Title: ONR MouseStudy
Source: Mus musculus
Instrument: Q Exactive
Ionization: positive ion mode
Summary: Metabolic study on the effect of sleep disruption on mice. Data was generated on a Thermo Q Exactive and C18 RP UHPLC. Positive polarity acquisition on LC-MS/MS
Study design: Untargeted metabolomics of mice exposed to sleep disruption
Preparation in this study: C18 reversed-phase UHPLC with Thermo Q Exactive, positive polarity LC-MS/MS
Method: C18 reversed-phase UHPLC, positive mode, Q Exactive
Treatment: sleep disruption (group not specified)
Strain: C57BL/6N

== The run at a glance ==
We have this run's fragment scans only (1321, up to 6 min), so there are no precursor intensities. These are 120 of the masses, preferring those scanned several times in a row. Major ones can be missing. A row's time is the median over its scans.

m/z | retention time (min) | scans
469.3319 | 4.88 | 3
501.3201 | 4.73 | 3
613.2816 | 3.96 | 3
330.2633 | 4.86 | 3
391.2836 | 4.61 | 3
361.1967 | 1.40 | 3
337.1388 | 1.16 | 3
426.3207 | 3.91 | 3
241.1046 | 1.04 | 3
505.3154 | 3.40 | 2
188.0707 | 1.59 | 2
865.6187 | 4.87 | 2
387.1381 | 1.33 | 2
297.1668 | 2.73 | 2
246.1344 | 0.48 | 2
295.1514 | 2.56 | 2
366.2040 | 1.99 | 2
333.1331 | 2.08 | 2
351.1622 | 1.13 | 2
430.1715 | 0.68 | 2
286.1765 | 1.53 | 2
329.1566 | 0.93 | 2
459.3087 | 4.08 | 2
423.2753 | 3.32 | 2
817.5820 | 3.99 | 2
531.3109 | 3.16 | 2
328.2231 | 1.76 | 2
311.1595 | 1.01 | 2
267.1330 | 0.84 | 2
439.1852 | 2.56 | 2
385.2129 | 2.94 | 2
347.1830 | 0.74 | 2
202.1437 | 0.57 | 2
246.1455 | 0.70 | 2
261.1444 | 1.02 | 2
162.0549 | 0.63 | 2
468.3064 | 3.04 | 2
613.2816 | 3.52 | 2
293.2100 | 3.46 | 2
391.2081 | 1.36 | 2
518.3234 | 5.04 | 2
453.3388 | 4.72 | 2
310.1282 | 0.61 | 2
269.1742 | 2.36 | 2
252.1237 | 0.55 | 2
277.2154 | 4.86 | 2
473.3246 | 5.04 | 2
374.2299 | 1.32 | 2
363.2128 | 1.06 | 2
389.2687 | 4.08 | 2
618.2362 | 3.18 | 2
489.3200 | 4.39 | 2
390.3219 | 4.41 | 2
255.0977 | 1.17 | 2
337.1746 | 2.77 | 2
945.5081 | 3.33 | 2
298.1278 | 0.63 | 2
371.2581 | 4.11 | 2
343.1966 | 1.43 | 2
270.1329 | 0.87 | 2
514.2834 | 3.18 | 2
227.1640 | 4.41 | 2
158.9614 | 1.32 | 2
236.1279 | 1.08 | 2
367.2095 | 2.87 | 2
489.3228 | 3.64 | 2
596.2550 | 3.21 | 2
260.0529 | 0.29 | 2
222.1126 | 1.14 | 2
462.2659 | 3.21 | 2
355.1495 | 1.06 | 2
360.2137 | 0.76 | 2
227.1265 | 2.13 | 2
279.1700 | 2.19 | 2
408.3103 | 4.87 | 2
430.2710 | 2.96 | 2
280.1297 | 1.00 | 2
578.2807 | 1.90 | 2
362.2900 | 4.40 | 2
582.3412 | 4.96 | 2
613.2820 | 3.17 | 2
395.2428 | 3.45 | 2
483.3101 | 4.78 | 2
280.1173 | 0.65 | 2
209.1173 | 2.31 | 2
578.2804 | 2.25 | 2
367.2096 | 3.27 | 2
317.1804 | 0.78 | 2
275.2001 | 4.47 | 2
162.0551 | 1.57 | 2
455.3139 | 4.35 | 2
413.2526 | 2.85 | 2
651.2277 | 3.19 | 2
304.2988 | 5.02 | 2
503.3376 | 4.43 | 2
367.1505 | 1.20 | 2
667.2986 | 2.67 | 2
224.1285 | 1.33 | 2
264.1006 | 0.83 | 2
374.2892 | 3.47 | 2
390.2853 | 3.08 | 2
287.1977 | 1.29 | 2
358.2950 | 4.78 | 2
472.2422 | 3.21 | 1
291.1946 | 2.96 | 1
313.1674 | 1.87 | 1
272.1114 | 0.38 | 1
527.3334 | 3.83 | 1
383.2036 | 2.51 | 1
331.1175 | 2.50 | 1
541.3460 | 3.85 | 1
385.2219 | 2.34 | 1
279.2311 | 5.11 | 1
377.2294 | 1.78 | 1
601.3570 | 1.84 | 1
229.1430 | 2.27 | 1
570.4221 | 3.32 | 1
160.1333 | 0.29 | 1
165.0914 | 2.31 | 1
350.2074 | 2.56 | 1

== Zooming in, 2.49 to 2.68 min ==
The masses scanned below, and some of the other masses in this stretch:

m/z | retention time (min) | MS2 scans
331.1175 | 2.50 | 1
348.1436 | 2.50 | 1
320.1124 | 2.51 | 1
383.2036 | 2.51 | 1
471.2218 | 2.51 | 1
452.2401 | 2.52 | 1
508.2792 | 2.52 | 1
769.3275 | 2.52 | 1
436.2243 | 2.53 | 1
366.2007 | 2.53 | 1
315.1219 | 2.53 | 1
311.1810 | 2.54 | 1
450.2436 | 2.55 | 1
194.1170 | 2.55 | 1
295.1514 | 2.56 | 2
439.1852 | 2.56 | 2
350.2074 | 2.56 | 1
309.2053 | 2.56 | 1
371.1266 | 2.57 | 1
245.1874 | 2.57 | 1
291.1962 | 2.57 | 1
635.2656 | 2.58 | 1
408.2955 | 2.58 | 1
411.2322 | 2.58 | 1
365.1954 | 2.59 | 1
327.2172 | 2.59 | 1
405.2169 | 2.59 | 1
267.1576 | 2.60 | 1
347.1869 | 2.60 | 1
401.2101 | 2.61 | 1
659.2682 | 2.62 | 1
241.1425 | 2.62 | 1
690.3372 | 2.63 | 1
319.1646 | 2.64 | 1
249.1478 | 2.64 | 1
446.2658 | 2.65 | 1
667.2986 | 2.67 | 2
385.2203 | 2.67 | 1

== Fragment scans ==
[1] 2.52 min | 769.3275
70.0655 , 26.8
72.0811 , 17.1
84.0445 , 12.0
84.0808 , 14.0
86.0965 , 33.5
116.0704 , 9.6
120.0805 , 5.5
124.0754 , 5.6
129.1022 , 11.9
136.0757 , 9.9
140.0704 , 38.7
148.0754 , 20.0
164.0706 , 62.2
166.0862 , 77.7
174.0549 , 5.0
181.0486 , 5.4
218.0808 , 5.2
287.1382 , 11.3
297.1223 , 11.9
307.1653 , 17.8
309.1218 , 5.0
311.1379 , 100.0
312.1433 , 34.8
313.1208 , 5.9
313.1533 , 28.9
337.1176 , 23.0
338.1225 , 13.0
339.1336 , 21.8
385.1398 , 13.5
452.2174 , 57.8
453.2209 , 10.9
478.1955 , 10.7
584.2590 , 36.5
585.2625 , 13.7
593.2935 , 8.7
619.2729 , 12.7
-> Low-mass fragments fit 86.0965 C5H12N+, 84.0808 C5H10N+, 84.0445 C4H6NO+, 72.0811 C4H10N+, 70.0655 C4H8N+.

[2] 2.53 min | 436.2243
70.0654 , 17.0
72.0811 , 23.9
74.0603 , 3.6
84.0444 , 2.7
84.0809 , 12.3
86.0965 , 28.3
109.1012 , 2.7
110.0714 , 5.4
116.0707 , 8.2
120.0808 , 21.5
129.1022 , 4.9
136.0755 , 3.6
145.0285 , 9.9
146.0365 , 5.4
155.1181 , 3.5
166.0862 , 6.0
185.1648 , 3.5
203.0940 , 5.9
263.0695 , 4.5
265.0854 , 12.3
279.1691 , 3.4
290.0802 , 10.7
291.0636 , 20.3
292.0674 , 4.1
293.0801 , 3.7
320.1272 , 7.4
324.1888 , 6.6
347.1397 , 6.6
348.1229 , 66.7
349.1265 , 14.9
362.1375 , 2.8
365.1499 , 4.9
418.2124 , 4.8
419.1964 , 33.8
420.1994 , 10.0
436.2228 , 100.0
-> Fragment formulas: 419.1964 C25H27N2O4+, 348.1229 C21H18NO4+, 120.0808 C8H10N+, 86.0965 C5H12N+, 72.0811 C4H10N+, 70.0654 C4H8N+. Ion C25H30N3O4+, likely [M+H]+ of C25H29N3O4; structure open. (p = 0.89).
Candidates for C25H29N3O4 [M+H]+, with the chance of each:
Cadabicine, O=C1C=Cc2ccc(O)c(c2)Oc2ccc(cc2)C=CC(=O)NCCCNCCCCN1 (0.22)
O=C1C=Cc2ccc(cc2)Oc2cc(ccc2O)C=CC(=O)NCCCNCCCCN1 (in silico) (0.06)
not listed (0.72)

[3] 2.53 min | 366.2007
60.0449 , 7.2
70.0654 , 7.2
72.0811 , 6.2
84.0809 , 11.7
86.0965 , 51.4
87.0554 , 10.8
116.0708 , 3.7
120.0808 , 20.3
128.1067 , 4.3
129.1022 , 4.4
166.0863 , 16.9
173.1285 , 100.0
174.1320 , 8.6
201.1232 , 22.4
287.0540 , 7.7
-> Ion C18H28N3O5+, likely [M+H]+ of C18H27N3O5; structure open. (p = 0.99). Class: Polypeptides.
Candidates for C18H27N3O5 [M+H]+, with the chance of each:
Ser-Ile-Phe, CCC(C)C(NC(=O)C(N)CO)C(=O)NC(Cc1ccccc1)C(=O)O (0.23)
Ser-Leu-Phe, CC(C)CC(NC(=O)C(N)CO)C(=O)NC(Cc1ccccc1)C(=O)O (0.13)
not listed (0.64)

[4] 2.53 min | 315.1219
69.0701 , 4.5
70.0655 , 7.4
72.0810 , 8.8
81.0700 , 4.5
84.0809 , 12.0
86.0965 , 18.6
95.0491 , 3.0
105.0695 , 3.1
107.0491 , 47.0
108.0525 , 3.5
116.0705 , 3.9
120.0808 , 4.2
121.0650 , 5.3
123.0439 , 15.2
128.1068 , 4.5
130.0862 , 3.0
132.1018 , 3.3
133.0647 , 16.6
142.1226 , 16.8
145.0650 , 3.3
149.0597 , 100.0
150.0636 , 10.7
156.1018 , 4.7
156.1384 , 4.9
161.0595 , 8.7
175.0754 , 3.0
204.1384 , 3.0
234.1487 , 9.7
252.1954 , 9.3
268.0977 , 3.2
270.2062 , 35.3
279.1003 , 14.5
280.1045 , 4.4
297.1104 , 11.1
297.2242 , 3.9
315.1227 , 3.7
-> Mass differences fit H2O to 297.1104, 2 H2O to 279.1003. Low-mass fragments fit 86.0965 C5H12N+, 84.0809 C5H10N+, 72.0810 C4H10N+, 70.0655 C4H8N+.

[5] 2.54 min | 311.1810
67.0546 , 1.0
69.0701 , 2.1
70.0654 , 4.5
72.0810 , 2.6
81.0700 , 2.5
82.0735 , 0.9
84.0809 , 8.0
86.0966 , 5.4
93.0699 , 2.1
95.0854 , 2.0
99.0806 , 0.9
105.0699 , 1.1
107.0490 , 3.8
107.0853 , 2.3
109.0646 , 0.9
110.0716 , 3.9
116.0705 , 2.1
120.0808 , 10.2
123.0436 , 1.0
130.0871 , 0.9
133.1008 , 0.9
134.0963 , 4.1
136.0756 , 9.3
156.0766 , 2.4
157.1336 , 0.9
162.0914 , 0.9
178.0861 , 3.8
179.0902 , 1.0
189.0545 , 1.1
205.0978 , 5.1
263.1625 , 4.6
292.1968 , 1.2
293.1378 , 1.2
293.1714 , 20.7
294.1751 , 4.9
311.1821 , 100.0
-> Tentative formulas, best first: C12H27N2O7+, score 0.40. Mass differences fit H2O to 293.1714. Low-mass fragments fit 120.0808 C8H10N+, 86.0966 C5H12N+, 84.0809 C5H10N+, 72.0810 C4H10N+, 70.0654 C4H8N+.

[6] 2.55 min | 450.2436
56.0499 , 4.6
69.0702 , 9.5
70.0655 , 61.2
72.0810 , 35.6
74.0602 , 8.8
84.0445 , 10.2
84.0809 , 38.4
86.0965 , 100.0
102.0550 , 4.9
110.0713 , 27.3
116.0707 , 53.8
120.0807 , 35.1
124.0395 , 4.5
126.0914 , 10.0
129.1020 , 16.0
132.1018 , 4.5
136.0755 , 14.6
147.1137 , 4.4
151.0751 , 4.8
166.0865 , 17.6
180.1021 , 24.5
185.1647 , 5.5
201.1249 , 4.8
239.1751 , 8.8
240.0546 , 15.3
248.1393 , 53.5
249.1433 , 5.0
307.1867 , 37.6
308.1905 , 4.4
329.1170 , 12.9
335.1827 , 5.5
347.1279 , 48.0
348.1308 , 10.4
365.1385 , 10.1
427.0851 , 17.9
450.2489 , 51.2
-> Low-mass fragments fit 116.0707 C5H10NO2+, 86.0965 C5H12N+, 84.0809 C5H10N+, 72.0810 C4H10N+, 70.0655 C4H8N+.

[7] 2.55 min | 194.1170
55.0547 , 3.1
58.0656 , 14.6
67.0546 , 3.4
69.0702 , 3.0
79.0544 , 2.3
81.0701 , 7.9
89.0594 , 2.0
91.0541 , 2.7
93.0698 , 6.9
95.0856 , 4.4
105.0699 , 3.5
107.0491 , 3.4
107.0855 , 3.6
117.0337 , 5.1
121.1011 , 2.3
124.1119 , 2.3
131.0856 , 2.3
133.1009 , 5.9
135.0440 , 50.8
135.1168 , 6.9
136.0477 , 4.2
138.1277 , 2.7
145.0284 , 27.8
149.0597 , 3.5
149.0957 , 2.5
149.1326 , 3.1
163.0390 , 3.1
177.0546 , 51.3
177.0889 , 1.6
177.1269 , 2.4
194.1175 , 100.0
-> Fragment formulas: 135.0440 C8H7O2+, 81.0701 C6H9+, 58.0656 C3H8N+. Best ion formula, uncertain: C11H16NO2+. (p = 0.79).
Candidates for C11H16NO2 [M]+, with the chance of each:
(4-carboxyphenyl)methyl-trimethylazanium, C[N+](C)(C)Cc1ccc(C(=O)O)cc1 (0.16)
not listed (0.84)

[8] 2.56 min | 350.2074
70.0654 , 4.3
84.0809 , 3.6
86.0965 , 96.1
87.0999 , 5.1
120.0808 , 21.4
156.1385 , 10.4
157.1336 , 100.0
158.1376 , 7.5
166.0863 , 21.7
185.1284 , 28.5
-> Fragments: 185.1284 C9H17N2O2+, 166.0863 C9H12NO2+, 157.1336 C8H17N2O+, 156.1385 C9H18NO+, 120.0808 C8H10N+, 86.0965 C5H12N+. Ion C18H28N3O4+, likely [M+H]+ of C18H27N3O4; structure open. (p = 0.98). Class: Polypeptides.
Candidates for C18H27N3O4 [M+H]+, with the chance of each:
Ala-Ile-Phe, CCC(C)C(NC(=O)C(C)N)C(=O)NC(Cc1ccccc1)C(=O)O (0.08)
Leu-Ala-Phe, CC(C)CC(N)C(=O)NC(C)C(=O)NC(Cc1ccccc1)C(=O)O (0.05)
not listed (0.87)

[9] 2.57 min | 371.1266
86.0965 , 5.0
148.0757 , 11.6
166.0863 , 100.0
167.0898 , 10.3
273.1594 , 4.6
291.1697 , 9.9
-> Tentative formulas, best first: C16H23N2O6S+, score 0.32. Low-mass fragments fit 86.0965 C5H12N+.

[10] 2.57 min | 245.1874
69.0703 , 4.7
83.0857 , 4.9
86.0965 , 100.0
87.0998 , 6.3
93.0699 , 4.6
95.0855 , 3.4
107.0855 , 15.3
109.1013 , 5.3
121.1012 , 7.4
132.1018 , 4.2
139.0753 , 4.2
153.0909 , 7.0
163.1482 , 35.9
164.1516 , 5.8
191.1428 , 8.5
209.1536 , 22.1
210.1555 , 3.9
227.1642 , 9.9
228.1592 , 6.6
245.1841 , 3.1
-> Tentatively Leucylleucine, CC(C)CC(N)C(=O)NC(CC(C)C)C(=O)O or a related isomer (C12H24N2O3, [M+H]+). This scan alone may not settle the call. (p = 0.53).
Candidates for C12H24N2O3 [M+H]+, with the chance of each:
Leucylleucine, CC(C)CC(N)C(=O)NC(CC(C)C)C(=O)O (0.05)
H-Leu-Ile-OH, CCC(C)C(NC(=O)C(N)CC(C)C)C(=O)O (0.03)
Isoleucylisoleucine, CCC(C)C(N)C(=O)NC(C(=O)O)C(C)CC (0.03)
not listed (0.89)

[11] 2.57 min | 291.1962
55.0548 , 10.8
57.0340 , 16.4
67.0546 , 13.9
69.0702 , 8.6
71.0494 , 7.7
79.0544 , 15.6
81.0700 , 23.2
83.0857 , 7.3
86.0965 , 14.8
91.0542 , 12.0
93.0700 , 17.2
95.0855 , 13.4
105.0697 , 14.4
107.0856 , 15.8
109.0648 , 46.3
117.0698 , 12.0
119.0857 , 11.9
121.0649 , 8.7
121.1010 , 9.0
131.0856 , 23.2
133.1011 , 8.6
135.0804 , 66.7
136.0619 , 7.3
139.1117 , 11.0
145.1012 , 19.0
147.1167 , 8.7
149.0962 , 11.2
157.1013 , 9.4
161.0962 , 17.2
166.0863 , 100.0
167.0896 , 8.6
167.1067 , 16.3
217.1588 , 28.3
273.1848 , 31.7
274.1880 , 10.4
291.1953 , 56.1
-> Mass differences fit H2O to 273.1848. Low-mass fragments fit 145.1012 C11H13+, 131.0856 C10H11+, 93.0700 C7H9+, 81.0700 C6H9+, 57.0340 C3H5O+.

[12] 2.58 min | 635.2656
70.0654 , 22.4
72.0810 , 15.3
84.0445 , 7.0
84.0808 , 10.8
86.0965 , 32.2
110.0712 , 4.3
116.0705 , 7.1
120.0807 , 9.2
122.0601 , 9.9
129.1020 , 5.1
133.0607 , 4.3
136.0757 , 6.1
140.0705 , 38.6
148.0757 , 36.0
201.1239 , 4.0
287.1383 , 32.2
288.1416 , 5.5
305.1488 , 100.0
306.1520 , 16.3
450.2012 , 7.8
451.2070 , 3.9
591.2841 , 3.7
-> Ion C33H39N4O9+, likely [M+H]+ of C33H38N4O9; structure open. This scan alone may not settle the call. (p = 0.75)

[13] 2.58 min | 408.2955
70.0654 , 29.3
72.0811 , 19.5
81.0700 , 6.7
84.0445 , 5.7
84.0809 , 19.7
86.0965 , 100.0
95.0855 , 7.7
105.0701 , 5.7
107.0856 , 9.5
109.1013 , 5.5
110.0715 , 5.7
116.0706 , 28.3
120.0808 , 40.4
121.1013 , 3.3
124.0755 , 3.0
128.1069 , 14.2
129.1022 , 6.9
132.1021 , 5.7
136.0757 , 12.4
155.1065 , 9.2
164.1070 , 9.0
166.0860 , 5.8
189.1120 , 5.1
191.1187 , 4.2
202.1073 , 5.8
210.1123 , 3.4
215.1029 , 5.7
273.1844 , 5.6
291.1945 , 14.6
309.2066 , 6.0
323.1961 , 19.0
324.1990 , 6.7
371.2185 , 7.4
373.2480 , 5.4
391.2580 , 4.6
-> Tentative formulas, best first: C20H42NO7+, score 0.58. Assuming C20H42NO7+: assigned ions: 291.1945 C18H27O3+, 164.1070 C10H14NO+, 155.1065 C9H15O2+, 107.0856 C8H11+.

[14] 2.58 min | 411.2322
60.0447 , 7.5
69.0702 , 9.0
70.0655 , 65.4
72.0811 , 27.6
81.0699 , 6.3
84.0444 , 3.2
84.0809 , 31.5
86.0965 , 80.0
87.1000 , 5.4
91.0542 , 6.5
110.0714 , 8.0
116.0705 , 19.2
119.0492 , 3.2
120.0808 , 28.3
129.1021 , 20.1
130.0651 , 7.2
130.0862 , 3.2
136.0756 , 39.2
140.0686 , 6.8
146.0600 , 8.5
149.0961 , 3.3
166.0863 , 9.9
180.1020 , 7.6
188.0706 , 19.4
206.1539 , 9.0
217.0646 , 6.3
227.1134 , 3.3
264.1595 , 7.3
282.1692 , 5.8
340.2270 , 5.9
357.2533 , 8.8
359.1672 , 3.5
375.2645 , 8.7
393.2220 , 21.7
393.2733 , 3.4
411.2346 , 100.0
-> Tentative formulas, best first: C17H35N2O9+, score 0.47. Mass differences fit H2O to 393.2220. Low-mass fragments fit 120.0808 C8H10N+, 86.0965 C5H12N+, 84.0809 C5H10N+, 72.0811 C4H10N+, 70.0655 C4H8N+.

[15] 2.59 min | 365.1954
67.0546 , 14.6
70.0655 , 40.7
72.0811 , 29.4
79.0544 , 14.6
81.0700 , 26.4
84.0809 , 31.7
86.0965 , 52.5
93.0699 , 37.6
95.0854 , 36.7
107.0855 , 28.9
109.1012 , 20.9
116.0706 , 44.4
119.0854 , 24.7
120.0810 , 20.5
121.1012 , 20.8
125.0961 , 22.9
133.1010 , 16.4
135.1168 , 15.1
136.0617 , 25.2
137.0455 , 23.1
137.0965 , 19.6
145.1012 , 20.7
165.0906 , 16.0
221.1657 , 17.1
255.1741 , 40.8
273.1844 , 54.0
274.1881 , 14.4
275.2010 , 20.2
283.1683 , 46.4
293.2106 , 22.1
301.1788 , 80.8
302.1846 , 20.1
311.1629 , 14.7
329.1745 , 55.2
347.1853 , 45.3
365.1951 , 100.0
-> Mass differences fit H2O to 347.1853, 2 H2O to 329.1745, 3 H2O to 311.1629, CH2O2 + H2O to 301.1788. Low-mass fragments fit 116.0706 C5H10NO2+, 95.0854 C7H11+, 93.0699 C7H9+, 86.0965 C5H12N+, 70.0655 C4H8N+.

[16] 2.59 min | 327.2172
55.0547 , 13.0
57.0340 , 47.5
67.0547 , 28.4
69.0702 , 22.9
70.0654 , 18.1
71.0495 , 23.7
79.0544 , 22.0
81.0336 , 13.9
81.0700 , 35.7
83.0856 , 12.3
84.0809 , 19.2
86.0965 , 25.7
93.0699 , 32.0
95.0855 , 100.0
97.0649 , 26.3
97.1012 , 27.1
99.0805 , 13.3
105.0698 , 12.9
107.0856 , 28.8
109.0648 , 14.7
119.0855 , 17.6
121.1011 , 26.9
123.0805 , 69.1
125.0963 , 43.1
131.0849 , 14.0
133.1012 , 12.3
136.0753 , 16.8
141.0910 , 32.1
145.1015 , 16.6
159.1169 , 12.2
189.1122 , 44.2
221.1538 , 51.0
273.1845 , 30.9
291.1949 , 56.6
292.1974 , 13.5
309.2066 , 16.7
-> Mass differences fit H2O to 309.2066, 2 H2O to 291.1949, 3 H2O to 273.1845. Low-mass fragments fit 107.0856 C8H11+, 95.0855 C7H11+, 93.0699 C7H9+, 81.0700 C6H9+, 57.0340 C3H5O+.

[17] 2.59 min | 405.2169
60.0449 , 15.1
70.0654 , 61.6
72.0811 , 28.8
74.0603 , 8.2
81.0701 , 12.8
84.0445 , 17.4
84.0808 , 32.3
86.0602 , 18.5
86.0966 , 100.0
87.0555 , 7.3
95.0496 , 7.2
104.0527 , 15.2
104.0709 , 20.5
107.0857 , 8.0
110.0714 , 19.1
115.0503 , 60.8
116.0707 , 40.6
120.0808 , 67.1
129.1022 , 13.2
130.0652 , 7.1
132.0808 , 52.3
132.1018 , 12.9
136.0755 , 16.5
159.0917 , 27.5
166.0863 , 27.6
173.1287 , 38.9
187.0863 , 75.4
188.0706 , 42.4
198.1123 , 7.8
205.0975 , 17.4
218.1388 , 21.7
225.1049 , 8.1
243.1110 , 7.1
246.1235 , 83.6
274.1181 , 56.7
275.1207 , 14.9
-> Peaks explained: 246.1235 C13H16N3O2+, 86.0966 C5H12N+. Ion C20H29N4O5+, likely [M+H]+ of C20H28N4O5; structure open. (p = 0.98). Class: Carboxylic acids and derivatives.
Candidates for C20H28N4O5 [M+H]+, with the chance of each:
CCC(C)C(NC(=O)C(Cc1c[nH]c2ccccc12)NC(=O)C(N)CO)C(=O)O (0.22)
CC(C)CC(NC(=O)C(Cc1c[nH]c2ccccc12)NC(=O)C(N)CO)C(=O)O (0.09)
not listed (0.69)

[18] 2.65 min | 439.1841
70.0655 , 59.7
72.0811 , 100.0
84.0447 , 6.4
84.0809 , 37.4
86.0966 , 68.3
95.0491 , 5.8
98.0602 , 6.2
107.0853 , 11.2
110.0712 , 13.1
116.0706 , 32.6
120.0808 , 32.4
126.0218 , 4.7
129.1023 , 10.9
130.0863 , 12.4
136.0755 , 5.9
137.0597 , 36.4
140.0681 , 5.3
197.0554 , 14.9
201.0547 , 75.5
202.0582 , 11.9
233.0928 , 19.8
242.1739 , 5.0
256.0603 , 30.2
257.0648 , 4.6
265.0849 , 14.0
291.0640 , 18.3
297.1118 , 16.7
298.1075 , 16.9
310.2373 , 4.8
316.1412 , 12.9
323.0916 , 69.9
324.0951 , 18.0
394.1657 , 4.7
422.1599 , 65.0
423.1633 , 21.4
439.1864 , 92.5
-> Ion C24H27N2O6+, likely [M+H]+ of C24H26N2O6; structure open. This scan alone may not settle the call. (p = 0.75)

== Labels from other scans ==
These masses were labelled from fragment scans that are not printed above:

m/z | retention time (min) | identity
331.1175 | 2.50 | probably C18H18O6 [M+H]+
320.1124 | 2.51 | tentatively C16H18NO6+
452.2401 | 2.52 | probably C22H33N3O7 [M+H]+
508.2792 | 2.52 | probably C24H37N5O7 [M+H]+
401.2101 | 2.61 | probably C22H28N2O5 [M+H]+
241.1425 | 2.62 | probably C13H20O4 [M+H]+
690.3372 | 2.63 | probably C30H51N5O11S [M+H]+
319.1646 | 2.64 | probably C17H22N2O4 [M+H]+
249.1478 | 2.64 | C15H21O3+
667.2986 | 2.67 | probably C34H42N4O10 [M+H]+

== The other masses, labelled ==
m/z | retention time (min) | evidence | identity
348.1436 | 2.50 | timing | probably [M+NH4]+ of the molecule that gives 331.1175 (C18H18O6)
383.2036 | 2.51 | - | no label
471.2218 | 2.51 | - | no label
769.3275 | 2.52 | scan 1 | no label
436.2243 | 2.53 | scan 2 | probably C25H29N3O4 [M+H]+
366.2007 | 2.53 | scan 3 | probably C18H27N3O5 [M+H]+
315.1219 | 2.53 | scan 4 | no label
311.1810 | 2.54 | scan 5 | no label
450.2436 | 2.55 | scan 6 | no label
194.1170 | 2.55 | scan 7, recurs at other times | tentatively C11H16NO2+ (perhaps background, or a peak's tail)
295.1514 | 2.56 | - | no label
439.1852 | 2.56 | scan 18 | probably C24H26N2O6 [M+H]+
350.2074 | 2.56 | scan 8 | probably C18H27N3O4 [M+H]+
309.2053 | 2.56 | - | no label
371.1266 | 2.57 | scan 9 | no label
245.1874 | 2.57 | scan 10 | tentatively Leucylleucine or an isomer, C12H24N2O3 [M+H]+
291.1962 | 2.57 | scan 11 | no label
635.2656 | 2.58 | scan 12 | probably C33H38N4O9 [M+H]+
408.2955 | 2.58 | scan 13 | no label
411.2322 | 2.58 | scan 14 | no label
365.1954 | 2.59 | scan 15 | no label
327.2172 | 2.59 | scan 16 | no label
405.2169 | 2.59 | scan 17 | probably C20H28N4O5 [M+H]+
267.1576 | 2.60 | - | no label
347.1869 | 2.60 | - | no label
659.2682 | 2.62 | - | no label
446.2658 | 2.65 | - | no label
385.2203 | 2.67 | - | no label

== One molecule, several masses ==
- At 2.50 min, 2 masses probably come from one molecule, C18H18O6: 331.1175 [M+H]+ and 348.1436 [M+NH4]+.